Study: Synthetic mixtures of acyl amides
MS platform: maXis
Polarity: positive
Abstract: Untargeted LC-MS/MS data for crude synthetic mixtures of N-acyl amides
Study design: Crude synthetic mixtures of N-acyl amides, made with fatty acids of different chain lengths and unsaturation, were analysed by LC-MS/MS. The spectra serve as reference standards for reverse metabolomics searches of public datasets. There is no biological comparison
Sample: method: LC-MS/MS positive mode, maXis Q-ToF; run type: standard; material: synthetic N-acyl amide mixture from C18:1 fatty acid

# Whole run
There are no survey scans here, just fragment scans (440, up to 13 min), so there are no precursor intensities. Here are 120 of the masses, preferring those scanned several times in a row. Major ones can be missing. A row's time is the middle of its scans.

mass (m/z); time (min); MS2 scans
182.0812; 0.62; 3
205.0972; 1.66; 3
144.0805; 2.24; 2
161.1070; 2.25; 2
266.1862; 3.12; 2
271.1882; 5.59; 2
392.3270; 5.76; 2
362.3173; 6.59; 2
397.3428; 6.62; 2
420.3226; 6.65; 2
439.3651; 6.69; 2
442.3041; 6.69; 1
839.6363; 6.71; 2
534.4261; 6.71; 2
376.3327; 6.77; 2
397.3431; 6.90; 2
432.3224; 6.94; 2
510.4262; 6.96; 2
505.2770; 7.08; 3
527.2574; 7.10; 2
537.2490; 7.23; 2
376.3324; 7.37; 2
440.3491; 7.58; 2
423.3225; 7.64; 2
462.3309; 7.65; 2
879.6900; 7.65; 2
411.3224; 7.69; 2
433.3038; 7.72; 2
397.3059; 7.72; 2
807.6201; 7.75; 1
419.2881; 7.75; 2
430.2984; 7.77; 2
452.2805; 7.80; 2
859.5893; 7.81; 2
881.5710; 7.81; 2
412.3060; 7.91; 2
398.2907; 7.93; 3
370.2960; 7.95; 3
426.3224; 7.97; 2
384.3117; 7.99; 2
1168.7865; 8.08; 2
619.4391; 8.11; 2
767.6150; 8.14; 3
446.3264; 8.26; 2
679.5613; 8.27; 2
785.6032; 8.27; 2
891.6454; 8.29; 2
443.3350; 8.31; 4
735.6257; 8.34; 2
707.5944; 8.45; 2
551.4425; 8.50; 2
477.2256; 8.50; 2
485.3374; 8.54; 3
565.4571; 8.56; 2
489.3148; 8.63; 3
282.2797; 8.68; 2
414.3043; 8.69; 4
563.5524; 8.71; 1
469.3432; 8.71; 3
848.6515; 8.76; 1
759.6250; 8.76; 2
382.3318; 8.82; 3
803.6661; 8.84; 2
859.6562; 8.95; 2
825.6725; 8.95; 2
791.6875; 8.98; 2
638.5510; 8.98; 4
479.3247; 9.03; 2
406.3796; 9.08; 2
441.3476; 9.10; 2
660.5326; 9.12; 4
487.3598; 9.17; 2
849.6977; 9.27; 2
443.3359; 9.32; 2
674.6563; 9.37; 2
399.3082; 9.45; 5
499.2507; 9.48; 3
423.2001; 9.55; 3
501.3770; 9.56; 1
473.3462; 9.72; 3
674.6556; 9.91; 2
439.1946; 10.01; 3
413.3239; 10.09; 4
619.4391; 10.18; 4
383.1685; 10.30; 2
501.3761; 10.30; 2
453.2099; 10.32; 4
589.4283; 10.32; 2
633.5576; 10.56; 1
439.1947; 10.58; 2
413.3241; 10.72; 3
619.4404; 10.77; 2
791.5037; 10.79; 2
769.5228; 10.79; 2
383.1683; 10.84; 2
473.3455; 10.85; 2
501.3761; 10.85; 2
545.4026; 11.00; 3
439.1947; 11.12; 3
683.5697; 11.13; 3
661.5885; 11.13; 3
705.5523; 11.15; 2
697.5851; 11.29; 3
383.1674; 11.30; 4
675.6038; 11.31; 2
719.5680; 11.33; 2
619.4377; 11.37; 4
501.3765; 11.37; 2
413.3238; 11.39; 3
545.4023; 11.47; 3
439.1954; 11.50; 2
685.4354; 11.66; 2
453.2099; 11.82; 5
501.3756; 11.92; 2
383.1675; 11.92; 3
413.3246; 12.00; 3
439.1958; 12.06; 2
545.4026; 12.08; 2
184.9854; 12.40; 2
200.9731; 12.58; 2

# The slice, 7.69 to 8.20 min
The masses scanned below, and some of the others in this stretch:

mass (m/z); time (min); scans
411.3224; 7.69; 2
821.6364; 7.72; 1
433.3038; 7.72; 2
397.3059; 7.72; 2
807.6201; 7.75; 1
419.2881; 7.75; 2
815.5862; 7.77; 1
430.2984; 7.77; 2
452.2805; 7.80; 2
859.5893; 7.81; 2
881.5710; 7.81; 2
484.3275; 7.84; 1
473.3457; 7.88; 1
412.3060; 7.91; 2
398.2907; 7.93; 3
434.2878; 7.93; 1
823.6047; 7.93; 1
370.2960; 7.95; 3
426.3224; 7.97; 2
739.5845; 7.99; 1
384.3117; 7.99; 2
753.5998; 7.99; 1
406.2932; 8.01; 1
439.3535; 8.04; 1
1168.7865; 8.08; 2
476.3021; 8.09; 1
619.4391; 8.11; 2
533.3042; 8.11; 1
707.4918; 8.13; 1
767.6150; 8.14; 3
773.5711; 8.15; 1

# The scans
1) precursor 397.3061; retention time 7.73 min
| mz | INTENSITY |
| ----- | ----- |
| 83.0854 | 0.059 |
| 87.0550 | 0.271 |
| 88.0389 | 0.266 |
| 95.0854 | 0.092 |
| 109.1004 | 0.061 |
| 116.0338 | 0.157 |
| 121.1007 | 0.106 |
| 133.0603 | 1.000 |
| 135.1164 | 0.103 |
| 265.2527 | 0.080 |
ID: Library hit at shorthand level: FA 18:1 amide of asparagine | C22H40N2O4 | [M+H]+. Double-bond position and branching are not determined. (N-acyl amide).
Fragment ions: m/z 83.0854 C6H11+; m/z 87.0550 C3H7N2O+; m/z 88.0389 C3H6NO2+; m/z 95.0854 C7H11+; m/z 109.1004 C8H13+; m/z 116.0338 C4H6NO3+; m/z 121.1007 C9H13+; m/z 133.0603 C4H9N2O3+; m/z 135.1164 C10H15+; m/z 265.2527 C18H33O+

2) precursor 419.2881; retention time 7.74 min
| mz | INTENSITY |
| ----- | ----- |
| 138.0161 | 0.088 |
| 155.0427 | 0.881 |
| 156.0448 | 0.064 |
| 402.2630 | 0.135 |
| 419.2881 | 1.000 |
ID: Elutes with scan 1, and the two masses fit one molecule, C22H40N2O4, as [M+H]+ there and [M+Na]+ here. Probably FA 18:1 amide of asparagine, C22H40N2O4, as [M+Na]+. (p = 0.78).
Fragment ions: m/z 138.0161 C4H5NNaO3+; m/z 155.0427 C4H8N2NaO3+; m/z 419.2881 C22H40N2NaO4+ (precursor)

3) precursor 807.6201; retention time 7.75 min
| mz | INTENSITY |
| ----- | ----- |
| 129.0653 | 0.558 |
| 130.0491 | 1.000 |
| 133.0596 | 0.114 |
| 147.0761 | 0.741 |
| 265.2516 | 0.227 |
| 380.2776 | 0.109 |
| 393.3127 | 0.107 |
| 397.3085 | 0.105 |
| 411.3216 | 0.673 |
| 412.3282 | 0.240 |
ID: Low-mass fragments fit 147.0761 C5H11N2O3+, 130.0491 C5H8NO3+, 129.0653 C5H9N2O2+.

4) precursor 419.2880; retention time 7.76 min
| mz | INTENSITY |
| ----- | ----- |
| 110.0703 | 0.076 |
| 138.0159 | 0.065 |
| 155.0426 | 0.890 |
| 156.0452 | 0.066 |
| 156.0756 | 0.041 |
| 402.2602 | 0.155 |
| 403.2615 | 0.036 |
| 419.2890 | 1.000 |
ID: Comes out with scan 1, and the two masses fit one molecule, C22H40N2O4, as [M+H]+ there and [M+Na]+ here. Probably FA 18:1 amide of asparagine, C22H40N2O4, as [M+Na]+. (p = 0.78).
Fragment ions: m/z 138.0159 C4H5NNaO3+; m/z 155.0426 C4H8N2NaO3+; m/z 402.2602 C22H37NNaO4+; m/z 419.2890 C22H40N2NaO4+ (precursor)

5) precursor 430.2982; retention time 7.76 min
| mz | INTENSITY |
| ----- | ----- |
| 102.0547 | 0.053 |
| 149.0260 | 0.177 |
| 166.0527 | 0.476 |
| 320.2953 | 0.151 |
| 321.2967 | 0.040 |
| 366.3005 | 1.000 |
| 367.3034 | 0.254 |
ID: Ion formula C23H44NO4S+; adduct and structure open. (p = 0.98). Likely class: Carboxylic acids and derivatives.
Fragment ions: m/z 102.0547 C4H8NO2+; m/z 149.0260 C5H9O3S+; m/z 166.0527 C5H12NO3S+; m/z 320.2953 C21H38NO+; m/z 366.3005 C22H40NO3+

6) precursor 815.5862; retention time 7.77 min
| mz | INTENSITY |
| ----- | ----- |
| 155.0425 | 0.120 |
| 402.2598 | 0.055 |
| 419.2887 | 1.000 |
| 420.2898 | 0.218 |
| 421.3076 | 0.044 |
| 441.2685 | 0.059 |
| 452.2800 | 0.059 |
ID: Appears at about the same time as scan 1, and together they fit one molecule, C22H40N2O4, as [M+H]+ there and [2M+Na]+ here. Probably FA 18:1 amide of asparagine, C22H40N2O4, as [2M+Na]+. This ion alone may not settle the call. (p = 0.73).
Fragment ions: m/z 155.0425 C4H8N2NaO3+

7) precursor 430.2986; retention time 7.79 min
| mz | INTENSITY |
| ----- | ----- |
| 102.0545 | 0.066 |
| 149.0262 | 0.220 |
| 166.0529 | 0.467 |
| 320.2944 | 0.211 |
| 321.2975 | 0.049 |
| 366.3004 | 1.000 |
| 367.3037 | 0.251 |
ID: Ion formula C23H44NO4S+; adduct and structure open. (p = 0.98). Likely class: Carboxylic acids and derivatives.
Fragment ions: m/z 102.0545 C4H8NO2+; m/z 149.0262 C5H9O3S+; m/z 166.0529 C5H12NO3S+; m/z 320.2944 C21H38NO+; m/z 366.3004 C22H40NO3+

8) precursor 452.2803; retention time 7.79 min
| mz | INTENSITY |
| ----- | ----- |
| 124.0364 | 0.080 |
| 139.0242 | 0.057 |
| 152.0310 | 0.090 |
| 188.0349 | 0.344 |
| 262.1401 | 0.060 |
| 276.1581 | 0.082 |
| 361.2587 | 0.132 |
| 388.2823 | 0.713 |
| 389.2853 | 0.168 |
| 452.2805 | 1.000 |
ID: Likely formula C23H43NO4S ([M+Na]+, ion C23H43NNaO4S+). (p = 0.93). Likely class: Carboxylic acids and derivatives.
Fragment ions: m/z 124.0364 C4H7NNaO2+; m/z 152.0310 C5H7NNaO3+; m/z 188.0349 C5H11NNaO3S+; m/z 262.1401 C13H21NNaO3+; m/z 388.2823 C22H39NNaO3+; m/z 452.2805 C23H43NNaO4S+ (precursor)

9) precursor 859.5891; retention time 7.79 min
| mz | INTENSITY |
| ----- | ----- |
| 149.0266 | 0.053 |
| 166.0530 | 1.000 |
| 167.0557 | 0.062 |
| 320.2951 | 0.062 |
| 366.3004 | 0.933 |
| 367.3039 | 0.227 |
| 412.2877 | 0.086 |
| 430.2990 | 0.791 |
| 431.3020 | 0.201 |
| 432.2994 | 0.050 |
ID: Elutes with scan 8, and together they fit one molecule, C23H43NO4S, as [M+Na]+ there and [2M+H]+ here. The ion is then C46H87N2O8S2+.
Fragment ions: m/z 149.0266 C5H9O3S+; m/z 166.0530 C5H12NO3S+; m/z 320.2951 C21H38NO+; m/z 366.3004 C22H40NO3+; m/z 430.2990 C23H44NO4S+

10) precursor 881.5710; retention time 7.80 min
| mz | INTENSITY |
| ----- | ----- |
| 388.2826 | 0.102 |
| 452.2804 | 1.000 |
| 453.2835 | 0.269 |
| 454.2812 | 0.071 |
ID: Comes out with scan 8, and the two masses fit one molecule, C23H43NO4S, as [M+Na]+ there and [2M+Na]+ here. So this ion is probably C46H86N2NaO8S2+.

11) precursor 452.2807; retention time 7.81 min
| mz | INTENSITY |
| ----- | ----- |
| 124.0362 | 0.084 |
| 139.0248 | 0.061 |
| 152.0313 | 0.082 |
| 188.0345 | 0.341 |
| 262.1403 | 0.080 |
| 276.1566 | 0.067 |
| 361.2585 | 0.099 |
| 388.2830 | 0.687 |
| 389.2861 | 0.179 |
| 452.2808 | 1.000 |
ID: Likely formula C23H43NO4S ([M+Na]+, ion C23H43NNaO4S+). (p = 0.93). Likely class: Carboxylic acids and derivatives.
Fragment ions: m/z 124.0362 C4H7NNaO2+; m/z 152.0313 C5H7NNaO3+; m/z 262.1403 C13H21NNaO3+; m/z 276.1566 C14H23NNaO3+; m/z 388.2830 C22H39NNaO3+; m/z 452.2808 C23H43NNaO4S+ (precursor)

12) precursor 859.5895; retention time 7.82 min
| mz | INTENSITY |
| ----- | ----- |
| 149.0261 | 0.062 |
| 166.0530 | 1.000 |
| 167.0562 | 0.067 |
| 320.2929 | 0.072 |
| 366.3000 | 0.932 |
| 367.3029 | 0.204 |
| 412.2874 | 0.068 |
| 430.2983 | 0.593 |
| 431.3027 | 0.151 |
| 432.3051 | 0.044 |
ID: Appears at about the same time as scan 8, and the two masses fit one molecule, C23H43NO4S, as [M+Na]+ there and [2M+H]+ here. The ion is then C46H87N2O8S2+.
Fragment ions: m/z 149.0261 C5H9O3S+; m/z 166.0530 C5H12NO3S+; m/z 320.2929 C21H38NO+; m/z 366.3000 C22H40NO3+; m/z 430.2983 C23H44NO4S+

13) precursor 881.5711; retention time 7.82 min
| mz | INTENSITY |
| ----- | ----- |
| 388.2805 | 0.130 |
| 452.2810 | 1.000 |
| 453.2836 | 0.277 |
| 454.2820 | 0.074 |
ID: Appears at about the same time as scan 8, and the two masses fit one molecule, C23H43NO4S, as [M+Na]+ there and [2M+Na]+ here. That would make the ion C46H86N2NaO8S2+.
Fragment ions: m/z 388.2805 C22H39NNaO3+; m/z 454.2820 C21H44NO7S+

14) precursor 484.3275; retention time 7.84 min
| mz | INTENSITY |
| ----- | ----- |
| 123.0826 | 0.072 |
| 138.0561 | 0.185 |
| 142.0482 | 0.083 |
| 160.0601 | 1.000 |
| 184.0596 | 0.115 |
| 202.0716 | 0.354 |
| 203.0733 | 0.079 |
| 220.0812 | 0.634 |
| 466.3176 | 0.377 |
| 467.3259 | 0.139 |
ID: Best ion formula, uncertain: C26H46NO7+. (p = 0.79).
Fragment ions: m/z 160.0601 C6H10NO4+; m/z 184.0596 C8H10NO4+; m/z 220.0812 C8H14NO6+; m/z 466.3176 C26H44NO6+

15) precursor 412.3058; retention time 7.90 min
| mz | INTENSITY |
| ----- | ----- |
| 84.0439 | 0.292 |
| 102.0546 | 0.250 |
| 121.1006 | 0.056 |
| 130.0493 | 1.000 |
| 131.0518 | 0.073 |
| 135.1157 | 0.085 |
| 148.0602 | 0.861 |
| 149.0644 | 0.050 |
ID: Ion formula C23H42NO5+; adduct and structure open. (p = 1.00). Likely class: Carboxylic acids and derivatives.
Fragment ions: m/z 84.0439 C4H6NO+; m/z 102.0546 C4H8NO2+; m/z 121.1006 C9H13+; m/z 130.0493 C5H8NO3+; m/z 135.1157 C10H15+; m/z 148.0602 C5H10NO4+

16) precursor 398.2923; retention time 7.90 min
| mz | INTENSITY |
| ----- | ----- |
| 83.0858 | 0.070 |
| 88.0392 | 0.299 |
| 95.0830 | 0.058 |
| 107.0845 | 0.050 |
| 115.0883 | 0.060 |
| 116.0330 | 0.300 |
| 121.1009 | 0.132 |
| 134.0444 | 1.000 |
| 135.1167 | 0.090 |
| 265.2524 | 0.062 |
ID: A weak lead: FA 18:1 amide of aspartic acid, C22H39NO5, [M+H]+. (p = 0.55).
Fragment ions: m/z 83.0858 C6H11+; m/z 88.0392 C3H6NO2+; m/z 107.0845 C8H11+; m/z 116.0330 C4H6NO3+; m/z 121.1009 C9H13+; m/z 134.0444 C4H8NO4+; m/z 135.1167 C10H15+; m/z 265.2524 C18H33O+

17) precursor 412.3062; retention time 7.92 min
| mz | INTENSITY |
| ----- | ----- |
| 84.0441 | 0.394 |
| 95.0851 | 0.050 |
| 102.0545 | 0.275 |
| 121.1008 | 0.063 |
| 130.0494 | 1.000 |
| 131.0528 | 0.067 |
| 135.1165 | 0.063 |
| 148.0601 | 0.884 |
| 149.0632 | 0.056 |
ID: Ion formula C23H42NO5+; adduct and structure open. (p = 1.00). Likely class: Carboxylic acids and derivatives.
Fragment ions: m/z 84.0441 C4H6NO+; m/z 95.0851 C7H11+; m/z 102.0545 C4H8NO2+; m/z 121.1008 C9H13+; m/z 130.0494 C5H8NO3+; m/z 135.1165 C10H15+; m/z 148.0601 C5H10NO4+

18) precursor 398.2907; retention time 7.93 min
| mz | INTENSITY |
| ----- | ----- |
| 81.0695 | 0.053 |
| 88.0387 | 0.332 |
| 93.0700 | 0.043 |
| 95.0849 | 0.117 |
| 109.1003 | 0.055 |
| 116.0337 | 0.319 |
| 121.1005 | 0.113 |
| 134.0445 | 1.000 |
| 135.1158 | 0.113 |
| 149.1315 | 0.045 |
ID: A weak lead: FA 18:1 amide of aspartic acid, C22H39NO5, [M+H]+. (p = 0.56).
Fragment ions: m/z 81.0695 C6H9+; m/z 88.0387 C3H6NO2+; m/z 93.0700 C7H9+; m/z 95.0849 C7H11+; m/z 109.1003 C8H13+; m/z 116.0337 C4H6NO3+; m/z 121.1005 C9H13+; m/z 134.0445 C4H8NO4+; m/z 135.1158 C10H15+; m/z 149.1315 C11H17+

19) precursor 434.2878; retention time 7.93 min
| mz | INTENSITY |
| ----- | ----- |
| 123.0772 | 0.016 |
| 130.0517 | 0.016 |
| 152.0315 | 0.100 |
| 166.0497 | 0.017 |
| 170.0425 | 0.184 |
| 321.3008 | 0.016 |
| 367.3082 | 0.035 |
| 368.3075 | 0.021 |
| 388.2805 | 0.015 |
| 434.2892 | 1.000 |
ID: A weak lead: FA 18:1 amide of glutamic acid, C23H41NO5, [M+Na]+. (p = 0.59).
Fragment ions: m/z 123.0772 C6H12NaO+; m/z 152.0315 C5H7NNaO3+; m/z 166.0497 C8H8NO3+; m/z 170.0425 C5H9NNaO4+; m/z 388.2805 C22H39NNaO3+; m/z 434.2892 C23H41NNaO5+ (precursor)

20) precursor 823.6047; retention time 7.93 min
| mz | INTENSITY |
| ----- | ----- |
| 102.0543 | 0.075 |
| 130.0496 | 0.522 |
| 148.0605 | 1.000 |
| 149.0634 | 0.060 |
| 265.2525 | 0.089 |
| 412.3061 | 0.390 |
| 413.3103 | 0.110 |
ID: Elutes with scan 19, and together they fit one molecule, C23H41NO5, as [M+Na]+ there and [2M+H]+ here. That would make the ion C46H83N2O10+.
Fragment ions: m/z 102.0543 C4H8NO2+; m/z 130.0496 C5H8NO3+; m/z 148.0605 C5H10NO4+; m/z 265.2525 C18H33O+; m/z 412.3061 C23H42NO5+

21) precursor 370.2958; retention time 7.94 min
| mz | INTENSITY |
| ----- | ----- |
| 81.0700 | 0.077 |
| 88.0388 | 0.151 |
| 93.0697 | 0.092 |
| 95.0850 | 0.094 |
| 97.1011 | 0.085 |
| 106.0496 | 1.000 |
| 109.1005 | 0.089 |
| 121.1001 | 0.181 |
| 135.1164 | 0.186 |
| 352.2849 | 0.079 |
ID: Ion formula C21H40NO4+; adduct and structure open. (p = 1.00). Likely class: Carboxylic acids and derivatives.
Fragment ions: m/z 81.0700 C6H9+; m/z 88.0388 C3H6NO2+; m/z 93.0697 C7H9+; m/z 95.0850 C7H11+; m/z 97.1011 C7H13+; m/z 106.0496 C3H8NO3+; m/z 109.1005 C8H13+; m/z 121.1001 C9H13+; m/z 135.1164 C10H15+; m/z 352.2849 C21H38NO3+

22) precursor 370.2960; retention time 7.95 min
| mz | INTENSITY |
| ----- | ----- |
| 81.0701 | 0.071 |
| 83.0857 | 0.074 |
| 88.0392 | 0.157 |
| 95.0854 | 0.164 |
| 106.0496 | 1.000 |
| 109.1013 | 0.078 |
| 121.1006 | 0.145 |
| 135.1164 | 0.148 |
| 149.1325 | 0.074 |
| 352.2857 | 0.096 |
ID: Ion formula C21H40NO4+; adduct and structure open. (p = 1.00). Likely class: Carboxylic acids and derivatives.
Fragment ions: m/z 81.0701 C6H9+; m/z 83.0857 C6H11+; m/z 88.0392 C3H6NO2+; m/z 95.0854 C7H11+; m/z 106.0496 C3H8NO3+; m/z 109.1013 C8H13+; m/z 121.1006 C9H13+; m/z 135.1164 C10H15+; m/z 149.1325 C11H17+

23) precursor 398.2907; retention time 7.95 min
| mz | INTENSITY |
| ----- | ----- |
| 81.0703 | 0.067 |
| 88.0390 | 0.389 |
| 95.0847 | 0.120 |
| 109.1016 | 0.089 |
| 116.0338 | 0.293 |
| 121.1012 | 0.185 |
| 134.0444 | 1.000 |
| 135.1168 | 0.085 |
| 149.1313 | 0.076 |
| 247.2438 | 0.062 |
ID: A weak lead: FA 18:1 amide of aspartic acid, C22H39NO5, [M+H]+. (p = 0.55).
Fragment ions: m/z 81.0703 C6H9+; m/z 88.0390 C3H6NO2+; m/z 95.0847 C7H11+; m/z 109.1016 C8H13+; m/z 116.0338 C4H6NO3+; m/z 121.1012 C9H13+; m/z 134.0444 C4H8NO4+; m/z 135.1168 C10H15+; m/z 149.1313 C11H17+

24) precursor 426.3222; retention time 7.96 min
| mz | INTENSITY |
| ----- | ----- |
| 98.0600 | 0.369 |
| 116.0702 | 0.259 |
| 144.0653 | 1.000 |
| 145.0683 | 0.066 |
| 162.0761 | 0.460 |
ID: Lipid FA 18:1 amide of aminoadipate (C24H43NO5, [M+H]+), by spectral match. Belongs to N-acyl amide.
Fragment ions: m/z 98.0600 C5H8NO+; m/z 116.0702 C5H10NO2+; m/z 144.0653 C6H10NO3+; m/z 162.0761 C6H12NO4+

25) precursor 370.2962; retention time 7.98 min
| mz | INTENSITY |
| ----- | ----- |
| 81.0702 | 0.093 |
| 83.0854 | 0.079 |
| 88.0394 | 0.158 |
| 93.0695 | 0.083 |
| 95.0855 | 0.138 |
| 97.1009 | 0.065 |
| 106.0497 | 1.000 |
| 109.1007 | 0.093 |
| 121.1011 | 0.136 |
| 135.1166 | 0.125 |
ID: Ion formula C21H40NO4+; adduct and structure open. (p = 1.00). Likely class: Carboxylic acids and derivatives.
Fragment ions: m/z 81.0702 C6H9+; m/z 83.0854 C6H11+; m/z 88.0394 C3H6NO2+; m/z 93.0695 C7H9+; m/z 95.0855 C7H11+; m/z 97.1009 C7H13+; m/z 106.0497 C3H8NO3+; m/z 109.1007 C8H13+; m/z 121.1011 C9H13+; m/z 135.1166 C10H15+

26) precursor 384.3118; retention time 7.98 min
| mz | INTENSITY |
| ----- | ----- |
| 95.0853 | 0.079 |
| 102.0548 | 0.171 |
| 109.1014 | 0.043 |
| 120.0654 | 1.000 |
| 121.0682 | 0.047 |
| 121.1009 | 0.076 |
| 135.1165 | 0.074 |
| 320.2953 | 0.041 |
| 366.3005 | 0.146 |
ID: C22H41NO4, seen as [M+H]+: FA 18:1 amide of threonine. Belongs to N-acyl amide.
Fragment ions: m/z 95.0853 C7H11+; m/z 102.0548 C4H8NO2+; m/z 109.1014 C8H13+; m/z 120.0654 C4H10NO3+; m/z 121.1009 C9H13+; m/z 135.1165 C10H15+; m/z 320.2953 C21H38NO+; m/z 366.3005 C22H40NO3+

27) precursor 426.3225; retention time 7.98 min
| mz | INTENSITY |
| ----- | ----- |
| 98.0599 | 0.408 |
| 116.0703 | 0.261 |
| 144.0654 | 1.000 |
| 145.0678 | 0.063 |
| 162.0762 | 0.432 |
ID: [M+H]+ of FA 18:1 amide of aminoadipate, C24H43NO5; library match, given at the level the spectrum supports. Compound class: N-acyl amide.
Fragment ions: m/z 98.0599 C5H8NO+; m/z 116.0703 C5H10NO2+; m/z 144.0654 C6H10NO3+; m/z 162.0762 C6H12NO4+

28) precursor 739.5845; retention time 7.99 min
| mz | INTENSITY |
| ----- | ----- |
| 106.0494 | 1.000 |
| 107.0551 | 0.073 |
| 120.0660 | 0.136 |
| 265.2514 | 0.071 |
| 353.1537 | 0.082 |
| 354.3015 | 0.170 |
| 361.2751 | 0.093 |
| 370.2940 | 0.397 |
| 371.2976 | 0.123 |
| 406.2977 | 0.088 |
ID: Best ion formula, uncertain: C42H79N2O8+. (p = 0.54).
Fragment ions: m/z 106.0494 C3H8NO3+; m/z 120.0660 C4H10NO3+; m/z 265.2514 C18H33O+; m/z 354.3015 C24H38N2+•; m/z 370.2940 C21H40NO4+

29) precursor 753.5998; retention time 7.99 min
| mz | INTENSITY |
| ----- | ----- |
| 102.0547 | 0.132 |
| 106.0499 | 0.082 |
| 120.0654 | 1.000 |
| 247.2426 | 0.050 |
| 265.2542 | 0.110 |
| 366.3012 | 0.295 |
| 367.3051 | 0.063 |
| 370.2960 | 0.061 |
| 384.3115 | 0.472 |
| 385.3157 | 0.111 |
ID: Low-mass fragments fit 120.0654 C4H10NO3+, 106.0499 C3H8NO3+, 102.0547 C4H8NO2+. Formula candidates: C43H81N2O8+, score 0.41.

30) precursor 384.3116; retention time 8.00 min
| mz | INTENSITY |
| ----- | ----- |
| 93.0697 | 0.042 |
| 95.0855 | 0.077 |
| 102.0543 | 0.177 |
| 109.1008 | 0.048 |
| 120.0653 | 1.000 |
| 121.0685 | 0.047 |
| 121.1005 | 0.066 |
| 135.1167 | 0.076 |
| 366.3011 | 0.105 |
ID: FA 18:1 amide of threonine, C22H41NO4, [M+H]+ (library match). Class: N-acyl amide.
Fragment ions: m/z 93.0697 C7H9+; m/z 95.0855 C7H11+; m/z 102.0543 C4H8NO2+; m/z 109.1008 C8H13+; m/z 120.0653 C4H10NO3+; m/z 121.1005 C9H13+; m/z 135.1167 C10H15+; m/z 366.3011 C22H40NO3+

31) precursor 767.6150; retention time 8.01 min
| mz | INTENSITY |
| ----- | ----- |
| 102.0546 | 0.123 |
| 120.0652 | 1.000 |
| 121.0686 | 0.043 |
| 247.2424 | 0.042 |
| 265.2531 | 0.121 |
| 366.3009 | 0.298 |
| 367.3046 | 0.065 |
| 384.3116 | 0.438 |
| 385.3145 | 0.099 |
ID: Likely formula C22H41NO4 ([2M+H]+, ion C44H83N2O8+). This ion alone may not settle the call. (p = 0.74).
Fragment ions: m/z 102.0546 C4H8NO2+; m/z 120.0652 C4H10NO3+; m/z 247.2424 C18H31+; m/z 265.2531 C18H33O+; m/z 366.3009 C22H40NO3+; m/z 384.3116 C22H42NO4+

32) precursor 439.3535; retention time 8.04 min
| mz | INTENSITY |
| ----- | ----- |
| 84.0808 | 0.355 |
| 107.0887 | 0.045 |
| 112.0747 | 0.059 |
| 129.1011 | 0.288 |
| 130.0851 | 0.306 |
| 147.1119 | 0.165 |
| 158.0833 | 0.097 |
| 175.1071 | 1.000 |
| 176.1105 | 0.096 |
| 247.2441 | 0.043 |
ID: A weak lead: FA 18:1 amide of n-epsilon-formyl-l-lysine, C25H46N2O4, [M+H]+. (p = 0.50).
Fragment ions: m/z 84.0808 C5H10N+; m/z 112.0747 C6H10NO+; m/z 129.1011 C6H13N2O+; m/z 130.0851 C6H12NO2+; m/z 147.1119 C6H15N2O2+; m/z 175.1071 C7H15N2O3+

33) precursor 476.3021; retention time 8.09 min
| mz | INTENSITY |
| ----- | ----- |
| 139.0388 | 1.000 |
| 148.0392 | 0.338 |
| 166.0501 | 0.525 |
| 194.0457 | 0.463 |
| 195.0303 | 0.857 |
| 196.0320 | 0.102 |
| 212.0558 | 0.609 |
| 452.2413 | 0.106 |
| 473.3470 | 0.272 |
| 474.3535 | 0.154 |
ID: Best ion formula, uncertain: C27H42NO6+. (p = 0.80).
Fragment ions: m/z 139.0388 C7H7O3+; m/z 148.0392 C8H6NO2+; m/z 166.0501 C8H8NO3+; m/z 212.0558 C9H10NO5+

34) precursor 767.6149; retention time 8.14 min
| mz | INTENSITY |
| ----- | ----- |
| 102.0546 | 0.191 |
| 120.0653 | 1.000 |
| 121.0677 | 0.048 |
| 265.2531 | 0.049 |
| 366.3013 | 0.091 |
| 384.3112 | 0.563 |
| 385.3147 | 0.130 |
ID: Possibly a dimer of the ion at 384.3112. Low-mass fragments fit 120.0653 C4H10NO3+, 102.0546 C4H8NO2+.

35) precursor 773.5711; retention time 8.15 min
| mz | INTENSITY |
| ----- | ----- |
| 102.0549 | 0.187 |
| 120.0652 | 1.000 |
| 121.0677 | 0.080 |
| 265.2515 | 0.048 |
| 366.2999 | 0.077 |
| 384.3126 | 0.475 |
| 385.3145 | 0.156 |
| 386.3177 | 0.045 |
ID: Low-mass fragments fit 120.0652 C4H10NO3+, 102.0549 C4H8NO2+.

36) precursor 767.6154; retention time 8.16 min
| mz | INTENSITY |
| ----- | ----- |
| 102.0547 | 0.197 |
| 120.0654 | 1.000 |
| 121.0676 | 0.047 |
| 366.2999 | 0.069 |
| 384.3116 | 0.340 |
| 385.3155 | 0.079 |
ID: Low-mass fragments fit 120.0654 C4H10NO3+, 102.0547 C4H8NO2+.

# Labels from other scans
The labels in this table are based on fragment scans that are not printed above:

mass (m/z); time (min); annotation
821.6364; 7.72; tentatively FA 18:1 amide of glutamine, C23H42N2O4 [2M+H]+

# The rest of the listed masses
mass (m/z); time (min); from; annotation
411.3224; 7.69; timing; probably [M+H]+ of the molecule that gives 821.6364 (tentatively FA 18:1 amide of glutamine)
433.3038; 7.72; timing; probably [M+Na]+ of the molecule that gives 821.6364 (tentatively FA 18:1 amide of glutamine)
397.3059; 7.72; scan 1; putatively FA 18:1 amide of asparagine, C22H40N2O4 [M+H]+
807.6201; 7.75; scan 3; unassigned
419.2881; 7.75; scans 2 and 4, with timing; probably [M+Na]+ of the molecule that gives 397.3059 (putatively FA 18:1 amide of asparagine)
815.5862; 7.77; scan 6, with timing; probably [2M+Na]+ of the molecule that gives 397.3059 (putatively FA 18:1 amide of asparagine)
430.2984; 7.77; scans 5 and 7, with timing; probably [M+H]+ of the molecule that gives 452.2805 (C23H43NO4S)
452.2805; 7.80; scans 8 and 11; probably C23H43NO4S [M+Na]+
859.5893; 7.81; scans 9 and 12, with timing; probably [2M+H]+ of the molecule that gives 452.2805 (C23H43NO4S)
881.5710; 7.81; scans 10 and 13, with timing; probably [2M+Na]+ of the molecule that gives 452.2805 (C23H43NO4S)
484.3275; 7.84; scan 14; tentatively C26H46NO7+
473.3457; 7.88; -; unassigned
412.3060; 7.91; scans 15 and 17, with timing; probably [M+H]+ of the molecule that gives 434.2878 (tentatively FA 18:1 amide of glutamic acid)
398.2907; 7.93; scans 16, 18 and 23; tentatively FA 18:1 amide of aspartic acid, C22H39NO5 [M+H]+
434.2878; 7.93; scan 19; tentatively FA 18:1 amide of glutamic acid, C23H41NO5 [M+Na]+
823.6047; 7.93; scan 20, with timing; probably [2M+H]+ of the molecule that gives 434.2878 (tentatively FA 18:1 amide of glutamic acid)
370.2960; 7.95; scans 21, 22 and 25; C21H40NO4+
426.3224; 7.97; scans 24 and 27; putatively FA 18:1 amide of aminoadipate, C24H43NO5 [M+H]+
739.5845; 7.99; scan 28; tentatively C42H79N2O8+
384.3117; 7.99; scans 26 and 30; putatively FA 18:1 amide of threonine, C22H41NO4 [M+H]+
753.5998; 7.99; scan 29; unassigned
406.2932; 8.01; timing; probably [M+Na]+ of the molecule that gives 384.3117 (putatively FA 18:1 amide of threonine)
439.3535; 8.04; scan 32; tentatively FA 18:1 amide of n-epsilon-formyl-l-lysine, C25H46N2O4 [M+H]+
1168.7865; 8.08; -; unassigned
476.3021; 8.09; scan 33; tentatively C27H42NO6+
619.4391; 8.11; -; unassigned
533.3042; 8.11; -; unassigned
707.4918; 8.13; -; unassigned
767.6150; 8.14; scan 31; probably C22H41NO4 [2M+H]+
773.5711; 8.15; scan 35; unassigned

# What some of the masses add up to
- At 7.72 min, 3 masses probably come from one molecule, tentatively FA 18:1 amide of glutamine (C23H42N2O4): 821.6364 [2M+H]+, 411.3224 [M+H]+ and 433.3038 [M+Na]+.
- At 7.72 min, 3 masses probably come from one molecule, putatively FA 18:1 amide of asparagine (C22H40N2O4): 397.3059 [M+H]+, 419.2881 [M+Na]+ and 815.5862 [2M+Na]+.
- At 7.80 min, 4 masses probably come from one molecule, C23H43NO4S: 452.2805 [M+Na]+, 430.2984 [M+H]+, 859.5893 [2M+H]+ and 881.5710 [2M+Na]+.
- At 7.93 min, 3 masses probably come from one molecule, tentatively FA 18:1 amide of glutamic acid (C23H41NO5): 434.2878 [M+Na]+, 412.3060 [M+H]+ and 823.6047 [2M+H]+.
- At 7.99 min, 2 masses probably come from one molecule, putatively FA 18:1 amide of threonine (C22H41NO4): 384.3117 [M+H]+ and 406.2932 [M+Na]+.